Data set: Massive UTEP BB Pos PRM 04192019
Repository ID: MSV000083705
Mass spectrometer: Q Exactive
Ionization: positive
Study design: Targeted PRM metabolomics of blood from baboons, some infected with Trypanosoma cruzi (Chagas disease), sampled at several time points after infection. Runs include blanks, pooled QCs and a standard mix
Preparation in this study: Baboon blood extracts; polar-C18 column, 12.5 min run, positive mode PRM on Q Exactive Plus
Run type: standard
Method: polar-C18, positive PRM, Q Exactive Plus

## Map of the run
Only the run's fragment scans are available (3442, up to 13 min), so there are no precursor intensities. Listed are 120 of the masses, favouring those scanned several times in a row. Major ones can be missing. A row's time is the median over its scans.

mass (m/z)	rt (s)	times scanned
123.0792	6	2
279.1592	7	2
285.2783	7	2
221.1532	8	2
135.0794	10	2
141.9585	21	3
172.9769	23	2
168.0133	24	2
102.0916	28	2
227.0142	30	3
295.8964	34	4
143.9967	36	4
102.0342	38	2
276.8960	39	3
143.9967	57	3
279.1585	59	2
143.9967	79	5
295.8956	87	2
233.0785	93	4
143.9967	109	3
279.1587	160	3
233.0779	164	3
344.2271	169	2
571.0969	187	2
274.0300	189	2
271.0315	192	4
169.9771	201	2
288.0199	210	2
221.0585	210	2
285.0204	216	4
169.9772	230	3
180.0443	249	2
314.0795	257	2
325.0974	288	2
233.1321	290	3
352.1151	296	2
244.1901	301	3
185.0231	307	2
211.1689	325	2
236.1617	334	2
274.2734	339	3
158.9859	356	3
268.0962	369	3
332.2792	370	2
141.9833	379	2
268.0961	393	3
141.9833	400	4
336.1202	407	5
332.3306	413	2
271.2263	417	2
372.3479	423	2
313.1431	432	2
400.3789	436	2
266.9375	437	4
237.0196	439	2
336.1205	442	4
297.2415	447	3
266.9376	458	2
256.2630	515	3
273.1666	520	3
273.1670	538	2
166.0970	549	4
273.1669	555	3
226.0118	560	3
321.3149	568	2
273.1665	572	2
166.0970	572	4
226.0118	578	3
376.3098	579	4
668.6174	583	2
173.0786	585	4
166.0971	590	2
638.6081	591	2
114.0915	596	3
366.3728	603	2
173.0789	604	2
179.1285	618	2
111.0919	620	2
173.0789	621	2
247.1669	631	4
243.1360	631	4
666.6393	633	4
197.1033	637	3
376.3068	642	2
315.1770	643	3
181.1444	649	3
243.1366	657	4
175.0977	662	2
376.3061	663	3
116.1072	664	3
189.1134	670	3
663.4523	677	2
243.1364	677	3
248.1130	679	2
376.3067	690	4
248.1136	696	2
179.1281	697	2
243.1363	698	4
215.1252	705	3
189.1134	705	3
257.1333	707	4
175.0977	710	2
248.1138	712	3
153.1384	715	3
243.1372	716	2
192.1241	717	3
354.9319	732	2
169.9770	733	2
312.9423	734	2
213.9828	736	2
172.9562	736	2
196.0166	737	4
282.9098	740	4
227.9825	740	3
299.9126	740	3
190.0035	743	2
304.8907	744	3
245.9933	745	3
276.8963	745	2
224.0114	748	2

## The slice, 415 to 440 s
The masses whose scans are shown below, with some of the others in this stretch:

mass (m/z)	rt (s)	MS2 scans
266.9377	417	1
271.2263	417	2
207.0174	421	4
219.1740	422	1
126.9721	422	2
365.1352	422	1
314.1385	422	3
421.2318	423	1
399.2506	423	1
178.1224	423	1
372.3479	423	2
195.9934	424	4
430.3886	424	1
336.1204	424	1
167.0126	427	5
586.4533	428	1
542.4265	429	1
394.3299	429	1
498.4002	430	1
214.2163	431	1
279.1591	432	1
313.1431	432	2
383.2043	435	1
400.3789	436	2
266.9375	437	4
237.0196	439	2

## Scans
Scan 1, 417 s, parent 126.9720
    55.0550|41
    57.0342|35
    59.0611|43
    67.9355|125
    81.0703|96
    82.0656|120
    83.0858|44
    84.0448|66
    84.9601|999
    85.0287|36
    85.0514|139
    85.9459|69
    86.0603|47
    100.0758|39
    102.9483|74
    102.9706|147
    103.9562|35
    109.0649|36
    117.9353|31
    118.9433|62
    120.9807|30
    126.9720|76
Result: Likely inorganic or metal-containing ion.

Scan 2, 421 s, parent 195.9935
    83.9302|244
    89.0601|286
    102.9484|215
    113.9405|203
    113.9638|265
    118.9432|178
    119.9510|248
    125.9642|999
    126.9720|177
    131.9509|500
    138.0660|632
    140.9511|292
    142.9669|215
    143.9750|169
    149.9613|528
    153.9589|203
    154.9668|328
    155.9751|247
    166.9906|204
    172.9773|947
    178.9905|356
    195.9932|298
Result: Likely inorganic or metal-containing ion.

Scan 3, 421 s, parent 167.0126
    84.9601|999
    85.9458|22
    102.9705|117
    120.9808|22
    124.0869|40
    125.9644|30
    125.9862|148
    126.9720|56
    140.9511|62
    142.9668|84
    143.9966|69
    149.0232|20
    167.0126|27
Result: Likely inorganic or metal-containing ion.

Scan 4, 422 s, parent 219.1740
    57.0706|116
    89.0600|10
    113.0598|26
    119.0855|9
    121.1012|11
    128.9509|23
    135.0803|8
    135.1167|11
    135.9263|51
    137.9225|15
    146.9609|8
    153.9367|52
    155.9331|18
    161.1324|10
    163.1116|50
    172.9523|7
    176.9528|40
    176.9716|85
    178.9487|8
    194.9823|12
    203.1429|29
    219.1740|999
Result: Best ion formula, uncertain: C15H23O+.

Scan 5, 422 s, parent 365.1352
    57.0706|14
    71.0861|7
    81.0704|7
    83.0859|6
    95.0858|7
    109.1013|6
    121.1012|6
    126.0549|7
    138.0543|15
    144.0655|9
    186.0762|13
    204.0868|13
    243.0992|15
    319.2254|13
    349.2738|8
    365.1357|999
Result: Composition C20H22NaO5+; not identified further. A better scan would help confirm this.

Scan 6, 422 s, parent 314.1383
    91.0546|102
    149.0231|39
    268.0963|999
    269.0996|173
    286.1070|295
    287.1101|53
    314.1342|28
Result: [M+H]+ of C18H19NO4, probably Coumarin 314, CCOC(=O)c1cc2cc3c4c(c2oc1=O)CCCN4CCC3. Likely class: Coumarins and derivatives.
Peaks:
- 286.1070: C16H16NO4+ loss of C2H4
- 268.0963: C16H14NO3+ loss of C2H6O
- 91.0546: C7H7+ benzyl/tropylium
Structure candidates for C18H19NO4 [M+H]+, most likely first:
- Coumarin 314, CCOC(=O)c1cc2cc3c4c(c2oc1=O)CCCN4CCC3 (0.88)
- something else (0.12)

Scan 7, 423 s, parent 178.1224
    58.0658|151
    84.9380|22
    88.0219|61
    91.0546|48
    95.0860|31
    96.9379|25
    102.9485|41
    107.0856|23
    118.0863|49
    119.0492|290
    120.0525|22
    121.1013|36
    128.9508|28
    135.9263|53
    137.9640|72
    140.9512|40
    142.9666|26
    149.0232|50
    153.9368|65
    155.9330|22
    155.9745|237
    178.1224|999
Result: C11H16NO+; most likely C11H16NO as [M]+. No structure assigned.

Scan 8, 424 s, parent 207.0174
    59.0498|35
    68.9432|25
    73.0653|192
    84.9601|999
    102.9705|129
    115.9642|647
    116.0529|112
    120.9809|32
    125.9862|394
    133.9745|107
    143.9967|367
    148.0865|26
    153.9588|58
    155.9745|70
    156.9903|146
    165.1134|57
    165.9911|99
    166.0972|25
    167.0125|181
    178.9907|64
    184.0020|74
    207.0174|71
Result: Likely inorganic or metal-containing ion.

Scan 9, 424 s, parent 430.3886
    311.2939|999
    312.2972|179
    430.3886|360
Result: Best ion formula, uncertain: C25H52NO4+.
Peaks:
- 430.3886: precursor
- 311.2939: C20H39O2+
Structure candidates for C25H52NO4 [M]+, most likely first:
- bis(2-hydroxyethyl)-methyl-(2-octadecanoyloxyethyl)azanium, CCCCCCCCCCCCCCCCCC(=O)OCC[N+](C)(CCO)CCO (0.45)
- something else (0.55)

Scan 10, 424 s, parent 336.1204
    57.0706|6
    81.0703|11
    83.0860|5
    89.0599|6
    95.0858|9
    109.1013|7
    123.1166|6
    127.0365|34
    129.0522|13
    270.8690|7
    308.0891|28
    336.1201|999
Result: Tentatively Coumarin 314, CCOC(=O)c1cc2cc3c4c(c2oc1=O)CCCN4CCC3 (C18H19NO4, [M+Na]+). A better scan would help confirm this.
Peaks:
- 336.1201: precursor
- 308.0891: C16H15NNaO4+ loss of C2H4
- 129.0522: C4H10NaO3+
- 127.0365: C4H8NaO3+
- 123.1166: C9H15+
- 109.1013: C8H13+
- 95.0858: C7H11+
- 83.0860: C6H11+
- 81.0703: C6H9+
- 57.0706: C4H9+
Structure candidates for C18H19NO4 [M+Na]+, most likely first:
- Coumarin 314, CCOC(=O)c1cc2cc3c4c(c2oc1=O)CCCN4CCC3 (0.66)
- CCOC(=O)C1=Cc2cc3c4c(c2OC1)C(=O)CCN4CCC3 (0.05)
- something else (0.29)

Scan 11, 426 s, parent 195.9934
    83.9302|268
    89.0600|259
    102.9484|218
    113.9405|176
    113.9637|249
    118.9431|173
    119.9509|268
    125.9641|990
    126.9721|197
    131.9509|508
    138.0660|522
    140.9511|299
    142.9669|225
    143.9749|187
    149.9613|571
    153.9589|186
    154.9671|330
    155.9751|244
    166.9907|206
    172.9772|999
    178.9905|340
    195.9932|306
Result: Likely inorganic or metal-containing ion.

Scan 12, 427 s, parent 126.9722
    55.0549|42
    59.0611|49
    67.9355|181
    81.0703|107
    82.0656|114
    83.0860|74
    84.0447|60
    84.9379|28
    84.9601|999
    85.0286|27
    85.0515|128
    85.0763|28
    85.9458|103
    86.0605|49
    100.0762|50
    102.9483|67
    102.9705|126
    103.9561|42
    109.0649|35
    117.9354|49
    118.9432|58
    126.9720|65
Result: Likely inorganic or metal-containing ion.

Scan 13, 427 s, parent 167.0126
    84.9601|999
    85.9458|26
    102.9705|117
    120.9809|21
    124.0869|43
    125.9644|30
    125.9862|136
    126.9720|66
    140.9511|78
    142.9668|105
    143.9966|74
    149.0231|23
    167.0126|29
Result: Likely inorganic or metal-containing ion.

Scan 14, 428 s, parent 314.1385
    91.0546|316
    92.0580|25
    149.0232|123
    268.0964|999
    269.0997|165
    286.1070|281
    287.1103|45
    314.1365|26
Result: [M+H]+ of C18H19NO4, probably Coumarin 314, CCOC(=O)c1cc2cc3c4c(c2oc1=O)CCCN4CCC3.
Peaks:
- 314.1365: precursor
- 286.1070: C16H16NO4+ loss of C2H4
- 268.0964: C16H14NO3+ loss of C2H6O
- 149.0232: C8H5O3+
- 91.0546: C7H7+ benzyl/tropylium
Structure candidates for C18H19NO4 [M+H]+, most likely first:
- Coumarin 314, CCOC(=O)c1cc2cc3c4c(c2oc1=O)CCCN4CCC3 (0.88)
- something else (0.12)

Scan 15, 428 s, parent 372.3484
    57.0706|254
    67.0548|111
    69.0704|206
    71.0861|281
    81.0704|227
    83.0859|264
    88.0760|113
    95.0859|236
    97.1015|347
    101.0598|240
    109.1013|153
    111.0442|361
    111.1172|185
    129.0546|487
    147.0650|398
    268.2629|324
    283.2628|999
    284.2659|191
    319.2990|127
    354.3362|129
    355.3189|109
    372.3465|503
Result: Best ion formula, uncertain: C22H46NO3+. A better scan would help confirm this.
Peaks:
- 372.3465: precursor
- 354.3362: C22H44NO2+ loss of H2O
- 319.2990: C22H39O+ loss of 2 H2O + NH3
- 283.2628: C18H35O2+ loss of C4H11NO
- 268.2629: C17H34NO+
- 129.0546: C6H9O3+
- 111.1172: C8H15+
- 111.0442: C6H7O2+
- 109.1013: C8H13+
- 101.0598: C5H9O2+
- 97.1015: C7H13+
- 95.0859: C7H11+
- 88.0760: C4H10NO+
- 83.0859: C6H11+
- 81.0704: C6H9+
- 71.0861: C5H11+
- 69.0704: C5H9+
- 67.0548: C5H7+
- 57.0706: C4H9+

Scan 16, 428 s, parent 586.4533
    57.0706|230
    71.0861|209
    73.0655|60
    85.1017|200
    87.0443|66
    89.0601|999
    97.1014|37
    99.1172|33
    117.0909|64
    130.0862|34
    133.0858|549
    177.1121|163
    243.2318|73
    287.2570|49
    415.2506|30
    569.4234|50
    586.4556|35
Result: Tentatively CCCCCCCCCCCOCCOCCOCCOCCOCCOCCOCCOCCOCCO or a related isomer (C29H60O10, [M+NH4]+). Likely class: Organooxygen compounds.
Peaks:
- 586.4556: precursor
- 243.2318: C15H31O2+
- 177.1121: C8H17O4+
- 133.0858: C6H13O3+
- 117.0909: C6H13O2+
- 89.0601: C4H9O2+
- 87.0443: C4H7O2+
- 85.1017: C6H13+
- 73.0655: C4H9O+
- 71.0861: C5H11+
- 57.0706: C4H9+

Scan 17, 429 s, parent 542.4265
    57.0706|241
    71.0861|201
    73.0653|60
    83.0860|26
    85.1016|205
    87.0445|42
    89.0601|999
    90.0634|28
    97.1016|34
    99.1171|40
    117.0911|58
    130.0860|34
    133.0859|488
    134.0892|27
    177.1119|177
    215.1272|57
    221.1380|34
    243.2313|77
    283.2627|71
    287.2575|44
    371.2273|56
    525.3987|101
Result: Tentatively CCCCCCCCCCCOCCOCCOCCOCCOCCOCCOCCOCCO or a related isomer (C27H56O9, [M+NH4]+). Likely class: Organooxygen compounds.
Peaks:
- 525.3987: C27H57O9+ loss of NH3
- 371.2273: C16H35O9+
- 287.2575: C17H35O3+
- 283.2627: C18H35O2+
- 243.2313: C15H31O2+
- 215.1272: C11H19O4+
- 177.1119: C8H17O4+
- 133.0859: C6H13O3+
- 117.0911: C6H13O2+
- 89.0601: C4H9O2+
- 87.0445: C4H7O2+
- 85.1016: C6H13+
- 73.0653: C4H9O+
- 71.0861: C5H11+
- 57.0706: C4H9+

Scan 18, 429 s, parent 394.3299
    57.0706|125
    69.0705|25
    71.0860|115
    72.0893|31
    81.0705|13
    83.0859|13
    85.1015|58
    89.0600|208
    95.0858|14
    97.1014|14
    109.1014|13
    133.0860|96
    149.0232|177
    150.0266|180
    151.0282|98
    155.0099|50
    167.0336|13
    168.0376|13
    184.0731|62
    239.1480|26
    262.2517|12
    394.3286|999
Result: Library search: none. Formula: undetermined. Fragments with one fitting formula: 133.0860 C6H13O3+, 109.1014 C8H13+, 97.1014 C7H13+, 95.0858 C7H11+, 89.0600 C4H9O2+, 85.1015 C6H13+, 83.0859 C6H11+, 81.0705 C6H9+, 71.0860 C5H11+, 69.0705 C5H9+, 57.0706 C4H9+.

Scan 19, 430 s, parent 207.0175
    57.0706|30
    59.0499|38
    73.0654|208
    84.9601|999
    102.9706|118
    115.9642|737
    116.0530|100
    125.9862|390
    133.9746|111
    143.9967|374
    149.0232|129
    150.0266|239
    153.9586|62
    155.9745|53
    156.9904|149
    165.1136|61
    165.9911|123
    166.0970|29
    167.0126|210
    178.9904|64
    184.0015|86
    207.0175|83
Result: Likely inorganic or metal-containing ion.

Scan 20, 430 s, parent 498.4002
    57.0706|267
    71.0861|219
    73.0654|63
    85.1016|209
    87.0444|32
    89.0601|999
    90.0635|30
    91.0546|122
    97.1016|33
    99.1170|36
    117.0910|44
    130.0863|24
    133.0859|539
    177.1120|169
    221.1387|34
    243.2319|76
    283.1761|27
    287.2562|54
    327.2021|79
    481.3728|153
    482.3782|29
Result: Tentatively CCCCCCCCCCCOCCOCCOCCOCCOCCOCCOCCO or a related isomer (C25H52O8, [M+NH4]+). Likely class: Organooxygen compounds.
Peaks:
- 481.3728: C25H53O8+ loss of NH3
- 327.2021: C14H31O8+
- 243.2319: C15H31O2+
- 177.1120: C8H17O4+
- 133.0859: C6H13O3+
- 117.0910: C6H13O2+
- 91.0546: C7H7+
- 89.0601: C4H9O2+
- 85.1016: C6H13+
- 73.0654: C4H9O+
- 71.0861: C5H11+
- 57.0706: C4H9+

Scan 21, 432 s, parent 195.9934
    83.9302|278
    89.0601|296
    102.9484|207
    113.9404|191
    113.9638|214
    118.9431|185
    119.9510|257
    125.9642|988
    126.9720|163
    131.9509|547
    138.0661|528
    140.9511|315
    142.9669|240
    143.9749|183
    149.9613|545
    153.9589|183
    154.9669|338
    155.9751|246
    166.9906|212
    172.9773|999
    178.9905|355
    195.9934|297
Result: Likely inorganic or metal-containing ion.

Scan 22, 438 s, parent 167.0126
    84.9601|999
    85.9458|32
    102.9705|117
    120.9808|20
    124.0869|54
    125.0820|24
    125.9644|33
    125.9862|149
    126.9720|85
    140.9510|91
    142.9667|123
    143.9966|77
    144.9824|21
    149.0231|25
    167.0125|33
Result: Likely inorganic or metal-containing ion.

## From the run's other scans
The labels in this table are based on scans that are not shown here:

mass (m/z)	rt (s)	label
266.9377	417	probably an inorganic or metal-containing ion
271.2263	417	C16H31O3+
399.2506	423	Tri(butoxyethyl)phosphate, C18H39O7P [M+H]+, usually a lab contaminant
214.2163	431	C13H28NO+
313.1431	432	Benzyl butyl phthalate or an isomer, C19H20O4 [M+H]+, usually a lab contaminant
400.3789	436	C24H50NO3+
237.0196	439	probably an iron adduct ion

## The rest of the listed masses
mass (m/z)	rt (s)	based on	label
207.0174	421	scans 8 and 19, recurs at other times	probably an inorganic or metal-containing ion (perhaps background, or a peak's tail)
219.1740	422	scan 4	tentatively C15H23O+
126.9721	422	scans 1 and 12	probably an inorganic or metal-containing ion
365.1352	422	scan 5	probably C20H22NaO5+
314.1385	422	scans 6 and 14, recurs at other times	likely Coumarin 314, C18H19NO4 [M+H]+, usually a lab contaminant (perhaps background, or a peak's tail)
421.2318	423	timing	probably [M+Na]+ of the molecule that gives 399.2506 (Tri(butoxyethyl)phosphate), usually a lab contaminant
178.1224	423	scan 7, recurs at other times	probably C11H16NO [M]+ (perhaps background, or a peak's tail)
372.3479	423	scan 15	tentatively C22H46NO3+
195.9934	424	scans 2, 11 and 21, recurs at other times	probably an inorganic or metal-containing ion (perhaps background, or a peak's tail)
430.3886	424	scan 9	tentatively C25H52NO4+
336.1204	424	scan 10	tentatively Coumarin 314, C18H19NO4 [M+Na]+, usually a lab contaminant
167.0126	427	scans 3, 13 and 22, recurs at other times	probably an inorganic or metal-containing ion (perhaps background, or a peak's tail)
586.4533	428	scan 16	tentatively CCCCCCCCCCCOCCOCCOCCOCCOCCOCCOCCOCCOCCO or an isomer, C29H60O10 [M+NH4]+, usually a lab contaminant
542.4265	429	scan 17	tentatively CCCCCCCCCCCOCCOCCOCCOCCOCCOCCOCCOCCO or an isomer, C27H56O9 [M+NH4]+, usually a lab contaminant
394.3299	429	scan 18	no label
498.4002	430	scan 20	tentatively CCCCCCCCCCCOCCOCCOCCOCCOCCOCCOCCO or an isomer, C25H52O8 [M+NH4]+, usually a lab contaminant
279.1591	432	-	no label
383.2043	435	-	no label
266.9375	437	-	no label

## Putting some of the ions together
- At 423 s, 2 masses probably come from one molecule, Tri(butoxyethyl)phosphate (C18H39O7P), usually a lab contaminant: 399.2506 [M+H]+ and 421.2318 [M+Na]+.